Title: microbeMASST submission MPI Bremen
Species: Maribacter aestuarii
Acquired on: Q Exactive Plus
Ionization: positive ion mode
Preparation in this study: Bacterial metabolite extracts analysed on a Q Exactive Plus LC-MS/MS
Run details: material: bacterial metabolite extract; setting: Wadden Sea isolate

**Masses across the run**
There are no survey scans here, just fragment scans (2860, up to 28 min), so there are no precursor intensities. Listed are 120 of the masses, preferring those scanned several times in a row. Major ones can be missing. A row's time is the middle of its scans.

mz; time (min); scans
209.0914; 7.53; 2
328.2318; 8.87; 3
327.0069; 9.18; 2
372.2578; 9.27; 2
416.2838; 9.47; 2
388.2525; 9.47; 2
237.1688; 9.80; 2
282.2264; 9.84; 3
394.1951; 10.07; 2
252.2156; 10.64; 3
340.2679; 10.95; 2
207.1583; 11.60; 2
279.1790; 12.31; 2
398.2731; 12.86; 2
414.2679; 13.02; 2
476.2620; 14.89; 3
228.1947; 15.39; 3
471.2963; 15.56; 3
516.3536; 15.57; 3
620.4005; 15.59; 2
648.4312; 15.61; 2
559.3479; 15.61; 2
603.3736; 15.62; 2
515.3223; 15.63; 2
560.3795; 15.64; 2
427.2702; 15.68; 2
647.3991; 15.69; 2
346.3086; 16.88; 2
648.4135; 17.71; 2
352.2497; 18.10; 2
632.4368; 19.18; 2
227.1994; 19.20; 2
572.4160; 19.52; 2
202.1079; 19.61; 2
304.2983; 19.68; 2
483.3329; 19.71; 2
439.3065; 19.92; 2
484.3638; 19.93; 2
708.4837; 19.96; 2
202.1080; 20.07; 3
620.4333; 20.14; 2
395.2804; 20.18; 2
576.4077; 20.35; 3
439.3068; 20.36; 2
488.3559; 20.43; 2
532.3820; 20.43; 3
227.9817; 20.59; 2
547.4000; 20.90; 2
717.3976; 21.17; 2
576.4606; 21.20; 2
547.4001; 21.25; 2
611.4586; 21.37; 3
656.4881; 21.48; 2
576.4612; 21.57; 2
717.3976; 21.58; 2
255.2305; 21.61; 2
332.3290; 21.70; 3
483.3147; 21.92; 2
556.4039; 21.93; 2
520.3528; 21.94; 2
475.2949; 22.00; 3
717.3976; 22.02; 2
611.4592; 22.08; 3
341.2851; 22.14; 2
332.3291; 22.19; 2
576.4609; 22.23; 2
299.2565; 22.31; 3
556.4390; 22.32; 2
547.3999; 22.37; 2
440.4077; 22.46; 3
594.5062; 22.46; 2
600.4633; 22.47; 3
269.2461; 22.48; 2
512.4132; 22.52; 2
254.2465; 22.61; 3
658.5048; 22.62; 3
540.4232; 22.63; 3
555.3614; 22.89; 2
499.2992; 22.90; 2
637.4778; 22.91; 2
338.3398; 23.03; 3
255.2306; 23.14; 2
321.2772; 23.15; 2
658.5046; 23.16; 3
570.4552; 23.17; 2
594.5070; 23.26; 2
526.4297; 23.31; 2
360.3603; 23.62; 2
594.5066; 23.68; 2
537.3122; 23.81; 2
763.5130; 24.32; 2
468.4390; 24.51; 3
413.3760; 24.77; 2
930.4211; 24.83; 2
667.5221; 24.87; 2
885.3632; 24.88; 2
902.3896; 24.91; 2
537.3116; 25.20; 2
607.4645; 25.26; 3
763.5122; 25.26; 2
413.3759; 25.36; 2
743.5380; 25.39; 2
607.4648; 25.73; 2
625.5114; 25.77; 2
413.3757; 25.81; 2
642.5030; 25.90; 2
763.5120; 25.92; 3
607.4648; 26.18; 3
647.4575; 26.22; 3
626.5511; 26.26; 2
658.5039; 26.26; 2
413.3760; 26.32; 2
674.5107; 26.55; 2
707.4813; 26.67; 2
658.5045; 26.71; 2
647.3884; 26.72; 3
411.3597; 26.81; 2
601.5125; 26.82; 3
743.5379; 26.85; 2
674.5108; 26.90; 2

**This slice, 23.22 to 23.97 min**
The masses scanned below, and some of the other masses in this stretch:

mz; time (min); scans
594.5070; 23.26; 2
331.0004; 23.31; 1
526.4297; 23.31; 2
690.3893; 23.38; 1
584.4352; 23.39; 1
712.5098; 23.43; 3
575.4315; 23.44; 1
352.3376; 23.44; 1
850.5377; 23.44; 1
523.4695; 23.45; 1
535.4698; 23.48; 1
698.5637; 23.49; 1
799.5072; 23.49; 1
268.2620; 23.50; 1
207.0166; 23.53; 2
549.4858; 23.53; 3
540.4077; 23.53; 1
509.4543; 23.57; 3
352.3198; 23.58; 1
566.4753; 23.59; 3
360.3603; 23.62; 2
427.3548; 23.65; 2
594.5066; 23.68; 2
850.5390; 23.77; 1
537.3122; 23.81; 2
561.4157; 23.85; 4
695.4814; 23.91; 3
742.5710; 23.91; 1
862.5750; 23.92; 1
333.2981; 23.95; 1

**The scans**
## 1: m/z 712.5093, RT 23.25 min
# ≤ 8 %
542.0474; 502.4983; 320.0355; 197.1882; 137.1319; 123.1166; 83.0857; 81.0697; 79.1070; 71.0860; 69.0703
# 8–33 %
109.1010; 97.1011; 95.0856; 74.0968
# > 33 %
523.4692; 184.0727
The ion is best explained as C36H75NO10P+.
Peak assignments:
  m/z 71.0860 C5H11+
  m/z 74.0968 C4H12N+
  m/z 81.0697 C6H9+
  m/z 83.0857 C6H11+
  m/z 95.0856 C7H11+
  m/z 97.1011 C7H13+
  m/z 109.1010 C8H13+
  m/z 137.1319 C10H17+
  m/z 184.0727 C5H15NO4P+
  m/z 502.4983 C34H64NO+

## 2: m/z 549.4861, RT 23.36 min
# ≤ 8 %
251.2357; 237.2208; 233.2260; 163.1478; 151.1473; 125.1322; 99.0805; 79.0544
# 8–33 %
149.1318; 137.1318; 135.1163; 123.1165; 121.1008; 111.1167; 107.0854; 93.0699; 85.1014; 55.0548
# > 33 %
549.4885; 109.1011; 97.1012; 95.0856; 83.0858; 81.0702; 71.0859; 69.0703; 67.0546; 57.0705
Composition C35H65O4+; not identified further.
Peak assignments:
  m/z 55.0548 C4H7+
  m/z 57.0705 C4H9+
  m/z 67.0546 C5H7+
  m/z 69.0703 C5H9+
  m/z 71.0859 C5H11+
  m/z 79.0544 C6H7+
  m/z 81.0702 C6H9+
  m/z 83.0858 C6H11+
  m/z 85.1014 C6H13+
  m/z 93.0699 C7H9+
  m/z 95.0856 C7H11+
  m/z 97.1012 C7H13+
  m/z 99.0805 C6H11O+
  m/z 107.0854 C8H11+
  m/z 109.1011 C8H13+
  m/z 111.1167 C8H15+
  m/z 121.1008 C9H13+
  m/z 125.1322 C9H17+
  m/z 135.1163 C10H15+
  m/z 137.1318 C10H17+
  m/z 149.1318 C11H17+
  m/z 151.1473 C11H19+
  m/z 163.1478 C12H19+
  m/z 233.2260 C17H29+
  m/z 237.2208 C16H29O+
  m/z 251.2357 C17H31O+
  m/z 549.4885 C35H65O4+ (precursor)

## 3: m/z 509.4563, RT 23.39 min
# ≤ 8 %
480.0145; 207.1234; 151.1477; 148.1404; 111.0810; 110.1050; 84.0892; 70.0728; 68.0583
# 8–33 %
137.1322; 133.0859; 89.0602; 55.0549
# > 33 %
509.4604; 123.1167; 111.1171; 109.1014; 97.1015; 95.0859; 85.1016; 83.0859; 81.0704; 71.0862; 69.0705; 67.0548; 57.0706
Tentative composition C32H61O4+.
Peak assignments:
  m/z 55.0549 C4H7+
  m/z 57.0706 C4H9+
  m/z 67.0548 C5H7+
  m/z 69.0705 C5H9+
  m/z 71.0862 C5H11+
  m/z 81.0704 C6H9+
  m/z 83.0859 C6H11+
  m/z 85.1016 C6H13+
  m/z 95.0859 C7H11+
  m/z 97.1015 C7H13+
  m/z 109.1014 C8H13+
  m/z 111.1171 C8H15+
  m/z 137.1322 C10H17+
  m/z 151.1477 C11H19+
  m/z 509.4604 C32H61O4+ (precursor)

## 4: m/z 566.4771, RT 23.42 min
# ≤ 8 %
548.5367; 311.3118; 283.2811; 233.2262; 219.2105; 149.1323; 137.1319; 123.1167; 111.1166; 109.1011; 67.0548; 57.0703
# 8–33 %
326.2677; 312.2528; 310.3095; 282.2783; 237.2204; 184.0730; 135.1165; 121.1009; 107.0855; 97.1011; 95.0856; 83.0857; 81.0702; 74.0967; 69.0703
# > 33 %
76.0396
Ion C34H64NO5+, likely [M+H]+ of C34H63NO5; structure open. Likely class: Carboxylic acids and derivatives.
Peak assignments:
  m/z 57.0703 C4H9+
  m/z 69.0703 C5H9+
  m/z 74.0967 C4H12N+
  m/z 76.0396 C2H6NO2+
  m/z 81.0702 C6H9+
  m/z 83.0857 C6H11+
  m/z 95.0856 C7H11+
  m/z 97.1011 C7H13+
  m/z 107.0855 C8H11+
  m/z 109.1011 C8H13+
  m/z 111.1166 C8H15+
  m/z 121.1009 C9H13+
  m/z 135.1165 C10H15+
  m/z 137.1319 C10H17+
  m/z 149.1323 C11H17+
  m/z 237.2204 C16H29O+
  m/z 282.2783 C18H36NO+
  m/z 310.3095 C20H40NO+
  m/z 312.2528 C18H34NO3+
  m/z 326.2677 C19H36NO3+
Ranked candidates for C34H63NO5 [M+H]+:
  CC(C)CCCCCCCC=CCCC(=O)OC(CCCCCCCCCCCC(C)C)CC(=O)NCC(=O)O (0.21)
  CCCCCC=CCCCCCCCC(=O)OC(CCCCCCCC)CCCCCCCC(=O)NCC(=O)O (0.07)
  2-[8-[(Z)-hexadec-9-enoyl]oxyhexadecanoylamino]acetic acid, CCCCCCC=CCCCCCCCC(=O)OC(CCCCCCCC)CCCCCCC(=O)NCC(=O)O (0.03)
  something else (0.69)

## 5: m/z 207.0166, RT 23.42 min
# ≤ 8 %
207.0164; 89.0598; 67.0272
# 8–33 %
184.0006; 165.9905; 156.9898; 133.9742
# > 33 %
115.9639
Reads as inorganic or metal-containing ion.

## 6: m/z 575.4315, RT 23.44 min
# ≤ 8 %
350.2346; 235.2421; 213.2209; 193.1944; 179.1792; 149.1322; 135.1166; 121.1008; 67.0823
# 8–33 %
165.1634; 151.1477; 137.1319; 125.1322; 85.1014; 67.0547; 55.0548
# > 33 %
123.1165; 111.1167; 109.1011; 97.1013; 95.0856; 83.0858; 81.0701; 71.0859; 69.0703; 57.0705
Tentative composition C32H63O6S+. Another ion of the same compound would help confirm this.
Peak assignments:
  m/z 55.0548 C4H7+
  m/z 57.0705 C4H9+
  m/z 67.0547 C5H7+
  m/z 69.0703 C5H9+
  m/z 71.0859 C5H11+
  m/z 81.0701 C6H9+
  m/z 83.0858 C6H11+
  m/z 85.1014 C6H13+
  m/z 95.0856 C7H11+
  m/z 97.1013 C7H13+
  m/z 109.1011 C8H13+
  m/z 111.1167 C8H15+
  m/z 121.1008 C9H13+
  m/z 125.1322 C9H17+
  m/z 135.1166 C10H15+
  m/z 137.1319 C10H17+
  m/z 149.1322 C11H17+
  m/z 151.1477 C11H19+
  m/z 165.1634 C12H21+
  m/z 179.1792 C13H23+
  m/z 213.2209 C14H29O+

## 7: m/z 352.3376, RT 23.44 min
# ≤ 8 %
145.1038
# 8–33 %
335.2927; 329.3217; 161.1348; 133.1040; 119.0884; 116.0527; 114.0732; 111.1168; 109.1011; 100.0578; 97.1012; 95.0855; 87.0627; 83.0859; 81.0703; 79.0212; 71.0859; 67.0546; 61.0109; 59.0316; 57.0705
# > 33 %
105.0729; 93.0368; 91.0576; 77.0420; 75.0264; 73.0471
By mass alone: 111.1168 C8H15+, 109.1011 C8H13+, 97.1012 C7H13+, 95.0855 C7H11+, 83.0859 C6H11+, 81.0703 C6H9+, 71.0859 C5H11+, 67.0546 C5H7+. No formula scored well. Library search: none.

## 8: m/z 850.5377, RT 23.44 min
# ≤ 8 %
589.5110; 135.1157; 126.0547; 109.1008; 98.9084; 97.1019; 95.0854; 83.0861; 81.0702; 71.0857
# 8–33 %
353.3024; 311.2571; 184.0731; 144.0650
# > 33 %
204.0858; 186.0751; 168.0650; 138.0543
By mass alone: 168.0650 C8H10NO3+, 144.0650 C6H10NO3+, 126.0547 C6H8NO2+, 95.0854 C7H11+, 81.0702 C6H9+, 71.0857 C5H11+. No formula scored well. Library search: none.

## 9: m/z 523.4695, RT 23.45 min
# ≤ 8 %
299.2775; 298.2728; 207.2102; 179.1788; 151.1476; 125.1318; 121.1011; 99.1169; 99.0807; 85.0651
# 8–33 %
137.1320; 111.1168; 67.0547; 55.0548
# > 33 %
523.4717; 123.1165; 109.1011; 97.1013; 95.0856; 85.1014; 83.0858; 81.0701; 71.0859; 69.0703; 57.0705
Tentative composition C33H63O4+.
Peak assignments:
  m/z 55.0548 C4H7+
  m/z 57.0705 C4H9+
  m/z 67.0547 C5H7+
  m/z 69.0703 C5H9+
  m/z 71.0859 C5H11+
  m/z 81.0701 C6H9+
  m/z 83.0858 C6H11+
  m/z 85.1014 C6H13+
  m/z 95.0856 C7H11+
  m/z 97.1013 C7H13+
  m/z 109.1011 C8H13+
  m/z 111.1168 C8H15+
  m/z 125.1318 C9H17+
  m/z 137.1320 C10H17+
  m/z 151.1476 C11H19+
  m/z 179.1788 C13H23+
  m/z 523.4717 C33H63O4+ (precursor)

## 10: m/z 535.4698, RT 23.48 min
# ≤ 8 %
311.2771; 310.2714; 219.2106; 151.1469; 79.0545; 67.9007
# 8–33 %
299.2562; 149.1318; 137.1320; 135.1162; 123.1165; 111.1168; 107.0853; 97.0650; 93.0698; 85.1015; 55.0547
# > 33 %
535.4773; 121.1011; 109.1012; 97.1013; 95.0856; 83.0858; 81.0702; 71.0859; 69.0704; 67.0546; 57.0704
Ion C34H63O4+, likely [M+H-H2O]+ of C34H64O5; structure open. Likely class: Glycerolipids.
Peak assignments:
  m/z 55.0547 C4H7+
  m/z 57.0704 C4H9+
  m/z 67.0546 C5H7+
  m/z 69.0704 C5H9+
  m/z 71.0859 C5H11+
  m/z 79.0545 C6H7+
  m/z 81.0702 C6H9+
  m/z 83.0858 C6H11+
  m/z 85.1015 C6H13+
  m/z 93.0698 C7H9+
  m/z 95.0856 C7H11+
  m/z 97.0650 C6H9O+
  m/z 97.1013 C7H13+
  m/z 107.0853 C8H11+
  m/z 109.1012 C8H13+
  m/z 111.1168 C8H15+
  m/z 121.1011 C9H13+
  m/z 135.1162 C10H15+
  m/z 137.1320 C10H17+
  m/z 149.1318 C11H17+
  m/z 219.2106 C16H27+
  m/z 535.4773 C34H63O4+ (precursor)

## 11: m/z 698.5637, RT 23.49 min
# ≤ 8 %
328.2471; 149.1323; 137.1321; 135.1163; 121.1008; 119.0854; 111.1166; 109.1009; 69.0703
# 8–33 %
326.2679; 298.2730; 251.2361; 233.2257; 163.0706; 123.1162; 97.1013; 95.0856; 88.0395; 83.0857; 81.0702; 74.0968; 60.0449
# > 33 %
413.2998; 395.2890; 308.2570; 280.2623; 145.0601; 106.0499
Tentatively CCCCCCCCC=CCCCC(CCCCCCCC(=O)NCC(=O)NC(CO)C(=O)O)OC(=O)CCCCCCCCCCC or a related isomer (C39H72N2O7, [M+NH4]+). Likely class: Carboxylic acids and derivatives.
Peak assignments:
  m/z 60.0449 C2H6NO+
  m/z 69.0703 C5H9+
  m/z 74.0968 C4H12N+
  m/z 81.0702 C6H9+
  m/z 83.0857 C6H11+
  m/z 88.0395 C3H6NO2+
  m/z 95.0856 C7H11+
  m/z 97.1013 C7H13+
  m/z 106.0499 C3H8NO3+
  m/z 109.1009 C8H13+
  m/z 111.1166 C8H15+
  m/z 119.0854 C9H11+
  m/z 121.1008 C9H13+
  m/z 135.1163 C10H15+
  m/z 137.1321 C10H17+
  m/z 145.0601 C5H9N2O3+
  m/z 149.1323 C11H17+
  m/z 163.0706 C5H11N2O4+
  m/z 233.2257 C17H29+
  m/z 251.2361 C17H31O+
  m/z 280.2623 C18H34NO+
  m/z 298.2730 C18H36NO2+
  m/z 308.2570 C19H34NO2+
  m/z 326.2679 C19H36NO3+
  m/z 328.2471 C18H34NO4+
  m/z 395.2890 C22H39N2O4+
  m/z 413.2998 C22H41N2O5+

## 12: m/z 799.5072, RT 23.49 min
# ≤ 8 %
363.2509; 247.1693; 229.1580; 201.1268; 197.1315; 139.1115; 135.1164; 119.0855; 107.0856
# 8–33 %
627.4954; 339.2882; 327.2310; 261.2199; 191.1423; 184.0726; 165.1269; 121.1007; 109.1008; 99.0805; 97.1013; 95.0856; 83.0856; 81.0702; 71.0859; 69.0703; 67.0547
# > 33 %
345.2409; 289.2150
By mass alone: 165.1269 C11H17O+, 139.1115 C9H15O+, 135.1164 C10H15+, 121.1007 C9H13+, 119.0855 C9H11+, 109.1008 C8H13+, 107.0856 C8H11+, 99.0805 C6H11O+, 97.1013 C7H13+, 95.0856 C7H11+, 83.0856 C6H11+, 81.0702 C6H9+, 71.0859 C5H11+, 69.0703 C5H9+, 67.0547 C5H7+. No formula scored well. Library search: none.

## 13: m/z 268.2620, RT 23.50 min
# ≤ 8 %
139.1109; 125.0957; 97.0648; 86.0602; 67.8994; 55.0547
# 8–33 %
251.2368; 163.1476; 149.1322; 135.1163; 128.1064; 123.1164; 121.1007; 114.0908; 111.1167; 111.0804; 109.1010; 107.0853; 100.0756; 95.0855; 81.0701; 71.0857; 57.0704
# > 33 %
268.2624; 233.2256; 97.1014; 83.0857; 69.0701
Level 3: related to FA 18:1 amide, with -CH2 (-14.0157 Da). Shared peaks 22, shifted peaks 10. Likely C17H33NO, observed as [M+H]+. Reads as one CH2 fewer (demethylated form or lower homolog). The scaffold is a hypothesis.
Peak assignments:
  m/z 55.0547 C4H7+
  m/z 57.0704 C4H9+
  m/z 69.0701 C5H9+
  m/z 71.0857 C5H11+
  m/z 81.0701 C6H9+
  m/z 83.0857 C6H11+
  m/z 86.0602 C4H8NO+
  m/z 95.0855 C7H11+
  m/z 97.0648 C6H9O+
  m/z 97.1014 C7H13+
  m/z 100.0756 C5H10NO+
  m/z 107.0853 C8H11+
  m/z 109.1010 C8H13+
  m/z 111.0804 C7H11O+
  m/z 111.1167 C8H15+
  m/z 114.0908 C6H12NO+
  m/z 121.1007 C9H13+
  m/z 125.0957 C8H13O+
  m/z 128.1064 C7H14NO+
  m/z 135.1163 C10H15+
  m/z 139.1109 C9H15O+
  m/z 233.2256 C17H29+ (H2O + NH3 lost)
  m/z 251.2368 C17H31O+ (NH3 lost)
  m/z 268.2624 C17H34NO+ (precursor)

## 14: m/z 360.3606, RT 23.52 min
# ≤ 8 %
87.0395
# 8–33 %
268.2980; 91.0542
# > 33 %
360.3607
Tentatively Cetalkonium, CCCCCCCCCCCCCCCC[N+](C)(C)Cc1ccccc1 or a related isomer (C25H46N, [M]+).

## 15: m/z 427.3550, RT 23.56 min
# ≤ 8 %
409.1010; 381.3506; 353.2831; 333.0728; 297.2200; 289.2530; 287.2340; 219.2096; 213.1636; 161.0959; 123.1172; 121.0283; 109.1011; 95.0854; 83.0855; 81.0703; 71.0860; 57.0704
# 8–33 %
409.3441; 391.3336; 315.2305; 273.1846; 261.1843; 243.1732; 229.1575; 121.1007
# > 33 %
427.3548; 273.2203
Composition C29H47O2+; not identified further.
Peak assignments:
  m/z 57.0704 C4H9+
  m/z 71.0860 C5H11+
  m/z 81.0703 C6H9+
  m/z 109.1011 C8H13+
  m/z 121.0283 C7H5O2+
  m/z 121.1007 C9H13+
  m/z 161.0959 C11H13O+
  m/z 213.1636 C16H21+
  m/z 219.2096 C16H27+
  m/z 229.1575 C16H21O+
  m/z 243.1732 C17H23O+
  m/z 261.1843 C17H25O2+
  m/z 273.1846 C18H25O2+
  m/z 273.2203 C19H29O+
  m/z 289.2530 C20H33O+
  m/z 297.2200 C21H29O+
  m/z 315.2305 C21H31O2+
  m/z 353.2831 C25H37O+ (C4H10O lost)
  m/z 381.3506 C28H45+ (CH2O2 lost)
  m/z 427.3548 C29H47O2+ (precursor)

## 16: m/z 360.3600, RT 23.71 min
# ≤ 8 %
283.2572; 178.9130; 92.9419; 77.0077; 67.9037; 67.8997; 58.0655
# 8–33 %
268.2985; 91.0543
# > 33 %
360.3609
Cetalkonium, CCCCCCCCCCCCCCCC[N+](C)(C)Cc1ccccc1 or a close isomer (C25H46N, [M]+).

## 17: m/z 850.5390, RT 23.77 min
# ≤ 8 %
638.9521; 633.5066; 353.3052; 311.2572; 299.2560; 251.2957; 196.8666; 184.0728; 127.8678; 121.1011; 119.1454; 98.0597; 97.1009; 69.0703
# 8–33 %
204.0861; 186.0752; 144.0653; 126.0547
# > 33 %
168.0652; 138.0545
By mass alone: 168.0652 C8H10NO3+, 144.0653 C6H10NO3+, 138.0545 C7H8NO2+, 126.0547 C6H8NO2+, 98.0597 C5H8NO+. No formula scored well. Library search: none.

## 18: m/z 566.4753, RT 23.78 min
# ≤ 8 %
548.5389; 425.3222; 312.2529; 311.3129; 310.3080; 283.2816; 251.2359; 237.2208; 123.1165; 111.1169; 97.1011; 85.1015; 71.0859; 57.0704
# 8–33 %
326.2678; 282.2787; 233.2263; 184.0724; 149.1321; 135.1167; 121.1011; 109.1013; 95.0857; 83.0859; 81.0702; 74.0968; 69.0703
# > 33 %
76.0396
Composition C34H64NO5+; not identified further.
Peak assignments:
  m/z 69.0703 C5H9+
  m/z 71.0859 C5H11+
  m/z 74.0968 C4H12N+
  m/z 76.0396 C2H6NO2+
  m/z 81.0702 C6H9+
  m/z 83.0859 C6H11+
  m/z 95.0857 C7H11+
  m/z 97.1011 C7H13+
  m/z 109.1013 C8H13+
  m/z 121.1011 C9H13+
  m/z 135.1167 C10H15+
  m/z 149.1321 C11H17+
  m/z 233.2263 C17H29+
  m/z 282.2787 C18H36NO+
  m/z 326.2678 C19H36NO3+

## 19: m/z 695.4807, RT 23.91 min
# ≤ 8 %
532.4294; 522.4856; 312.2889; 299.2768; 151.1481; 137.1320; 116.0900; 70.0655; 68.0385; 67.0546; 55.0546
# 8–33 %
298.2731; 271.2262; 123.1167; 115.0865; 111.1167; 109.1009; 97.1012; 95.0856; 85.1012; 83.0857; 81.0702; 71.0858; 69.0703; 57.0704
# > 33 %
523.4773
By mass alone: 115.0865 C5H11N2O+, 111.1167 C8H15+, 109.1009 C8H13+, 97.1012 C7H13+, 95.0856 C7H11+, 85.1012 C6H13+, 83.0857 C6H11+, 81.0702 C6H9+, 71.0858 C5H11+, 70.0655 C4H8N+, 69.0703 C5H9+. No formula scored well. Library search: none.

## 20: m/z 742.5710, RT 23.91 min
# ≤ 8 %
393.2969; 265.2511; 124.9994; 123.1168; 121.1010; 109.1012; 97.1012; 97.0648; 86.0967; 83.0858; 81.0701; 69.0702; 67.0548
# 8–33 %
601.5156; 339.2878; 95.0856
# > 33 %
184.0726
[M+H]+ of PC O-34:3, C42H80NO7P (rule-based lipid annotation). Only the total of carbons and double bonds is known.
Peak assignments:
  m/z 67.0548 C5H7+
  m/z 81.0701 C6H9+
  m/z 86.0967 C5H12N+
  m/z 95.0856 C7H11+
  m/z 97.1012 C7H13+
  m/z 109.1012 C8H13+
  m/z 184.0726 C5H15NO4P+

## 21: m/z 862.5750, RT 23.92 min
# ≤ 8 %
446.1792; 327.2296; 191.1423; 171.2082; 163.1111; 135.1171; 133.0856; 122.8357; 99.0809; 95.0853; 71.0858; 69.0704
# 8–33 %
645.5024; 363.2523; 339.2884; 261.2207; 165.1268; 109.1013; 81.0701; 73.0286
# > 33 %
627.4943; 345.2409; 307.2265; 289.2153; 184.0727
By mass alone: 165.1268 C11H17O+, 135.1171 C10H15+, 133.0856 C6H13O3+, 109.1013 C8H13+, 99.0809 C6H11O+, 95.0853 C7H11+, 81.0701 C6H9+, 73.0286 C3H5O2+, 71.0858 C5H11+. No formula scored well. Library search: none.

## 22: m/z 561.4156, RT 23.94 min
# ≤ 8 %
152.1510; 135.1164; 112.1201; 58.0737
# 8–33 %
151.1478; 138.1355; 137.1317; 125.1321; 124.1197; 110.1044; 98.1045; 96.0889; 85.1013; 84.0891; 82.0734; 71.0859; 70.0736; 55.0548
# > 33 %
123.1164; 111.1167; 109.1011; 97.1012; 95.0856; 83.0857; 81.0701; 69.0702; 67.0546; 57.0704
Tentative composition C31H61O6S+. Another ion of the same compound would help confirm this.
Peak assignments:
  m/z 55.0548 C4H7+
  m/z 57.0704 C4H9+
  m/z 67.0546 C5H7+
  m/z 69.0702 C5H9+
  m/z 71.0859 C5H11+
  m/z 81.0701 C6H9+
  m/z 83.0857 C6H11+
  m/z 85.1013 C6H13+
  m/z 95.0856 C7H11+
  m/z 97.1012 C7H13+
  m/z 109.1011 C8H13+
  m/z 111.1167 C8H15+
  m/z 125.1321 C9H17+
  m/z 135.1164 C10H15+
  m/z 137.1317 C10H17+
  m/z 151.1478 C11H19+

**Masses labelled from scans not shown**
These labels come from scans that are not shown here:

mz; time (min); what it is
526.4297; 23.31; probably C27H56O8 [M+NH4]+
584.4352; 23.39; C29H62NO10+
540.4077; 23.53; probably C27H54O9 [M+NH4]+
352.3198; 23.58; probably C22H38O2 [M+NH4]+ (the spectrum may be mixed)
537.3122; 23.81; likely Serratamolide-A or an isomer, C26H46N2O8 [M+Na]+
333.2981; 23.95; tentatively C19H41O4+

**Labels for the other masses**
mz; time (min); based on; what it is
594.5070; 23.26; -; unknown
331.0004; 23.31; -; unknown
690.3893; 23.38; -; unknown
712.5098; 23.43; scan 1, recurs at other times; C36H75NO10P+ (perhaps background, or a peak's tail)
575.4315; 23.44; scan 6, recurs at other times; tentatively C32H63O6S+ (perhaps background, or a peak's tail)
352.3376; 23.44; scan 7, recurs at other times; unknown (perhaps background, or a peak's tail)
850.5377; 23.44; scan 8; unknown
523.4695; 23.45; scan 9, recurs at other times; tentatively C33H63O4+ (perhaps background, or a peak's tail)
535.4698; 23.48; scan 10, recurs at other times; probably C34H64O5 [M+H-H2O]+ (perhaps background, or a peak's tail)
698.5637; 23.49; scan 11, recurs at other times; tentatively CCCCCCCCC=CCCCC(CCCCCCCC(=O)NCC(=O)NC(CO)C(=O)O)OC(=O)CCCCCCCCCCC or an isomer, C39H72N2O7 [M+NH4]+ (perhaps background, or a peak's tail)
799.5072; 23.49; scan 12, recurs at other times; unknown (perhaps background, or a peak's tail)
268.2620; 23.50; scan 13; probably C17H33NO [M+H]+
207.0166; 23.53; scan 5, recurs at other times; probably an inorganic or metal-containing ion (perhaps background, or a peak's tail)
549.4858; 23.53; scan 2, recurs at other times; C35H65O4+ (perhaps background, or a peak's tail)
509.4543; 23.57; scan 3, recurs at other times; tentatively C32H61O4+ (perhaps background, or a peak's tail)
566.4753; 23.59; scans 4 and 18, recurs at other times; probably C34H63NO5 [M+H]+ (perhaps background, or a peak's tail)
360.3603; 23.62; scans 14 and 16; likely Cetalkonium or an isomer, C25H46N [M]+, usually a lab contaminant
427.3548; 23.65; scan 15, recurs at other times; C29H47O2+ (perhaps background, or a peak's tail)
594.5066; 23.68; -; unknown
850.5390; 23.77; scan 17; unknown
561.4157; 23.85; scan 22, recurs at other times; tentatively C31H61O6S+ (perhaps background, or a peak's tail)
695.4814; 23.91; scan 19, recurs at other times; unknown (perhaps background, or a peak's tail)
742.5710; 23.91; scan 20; PC O-34:3, C42H80NO7P [M+H]+
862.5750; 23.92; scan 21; unknown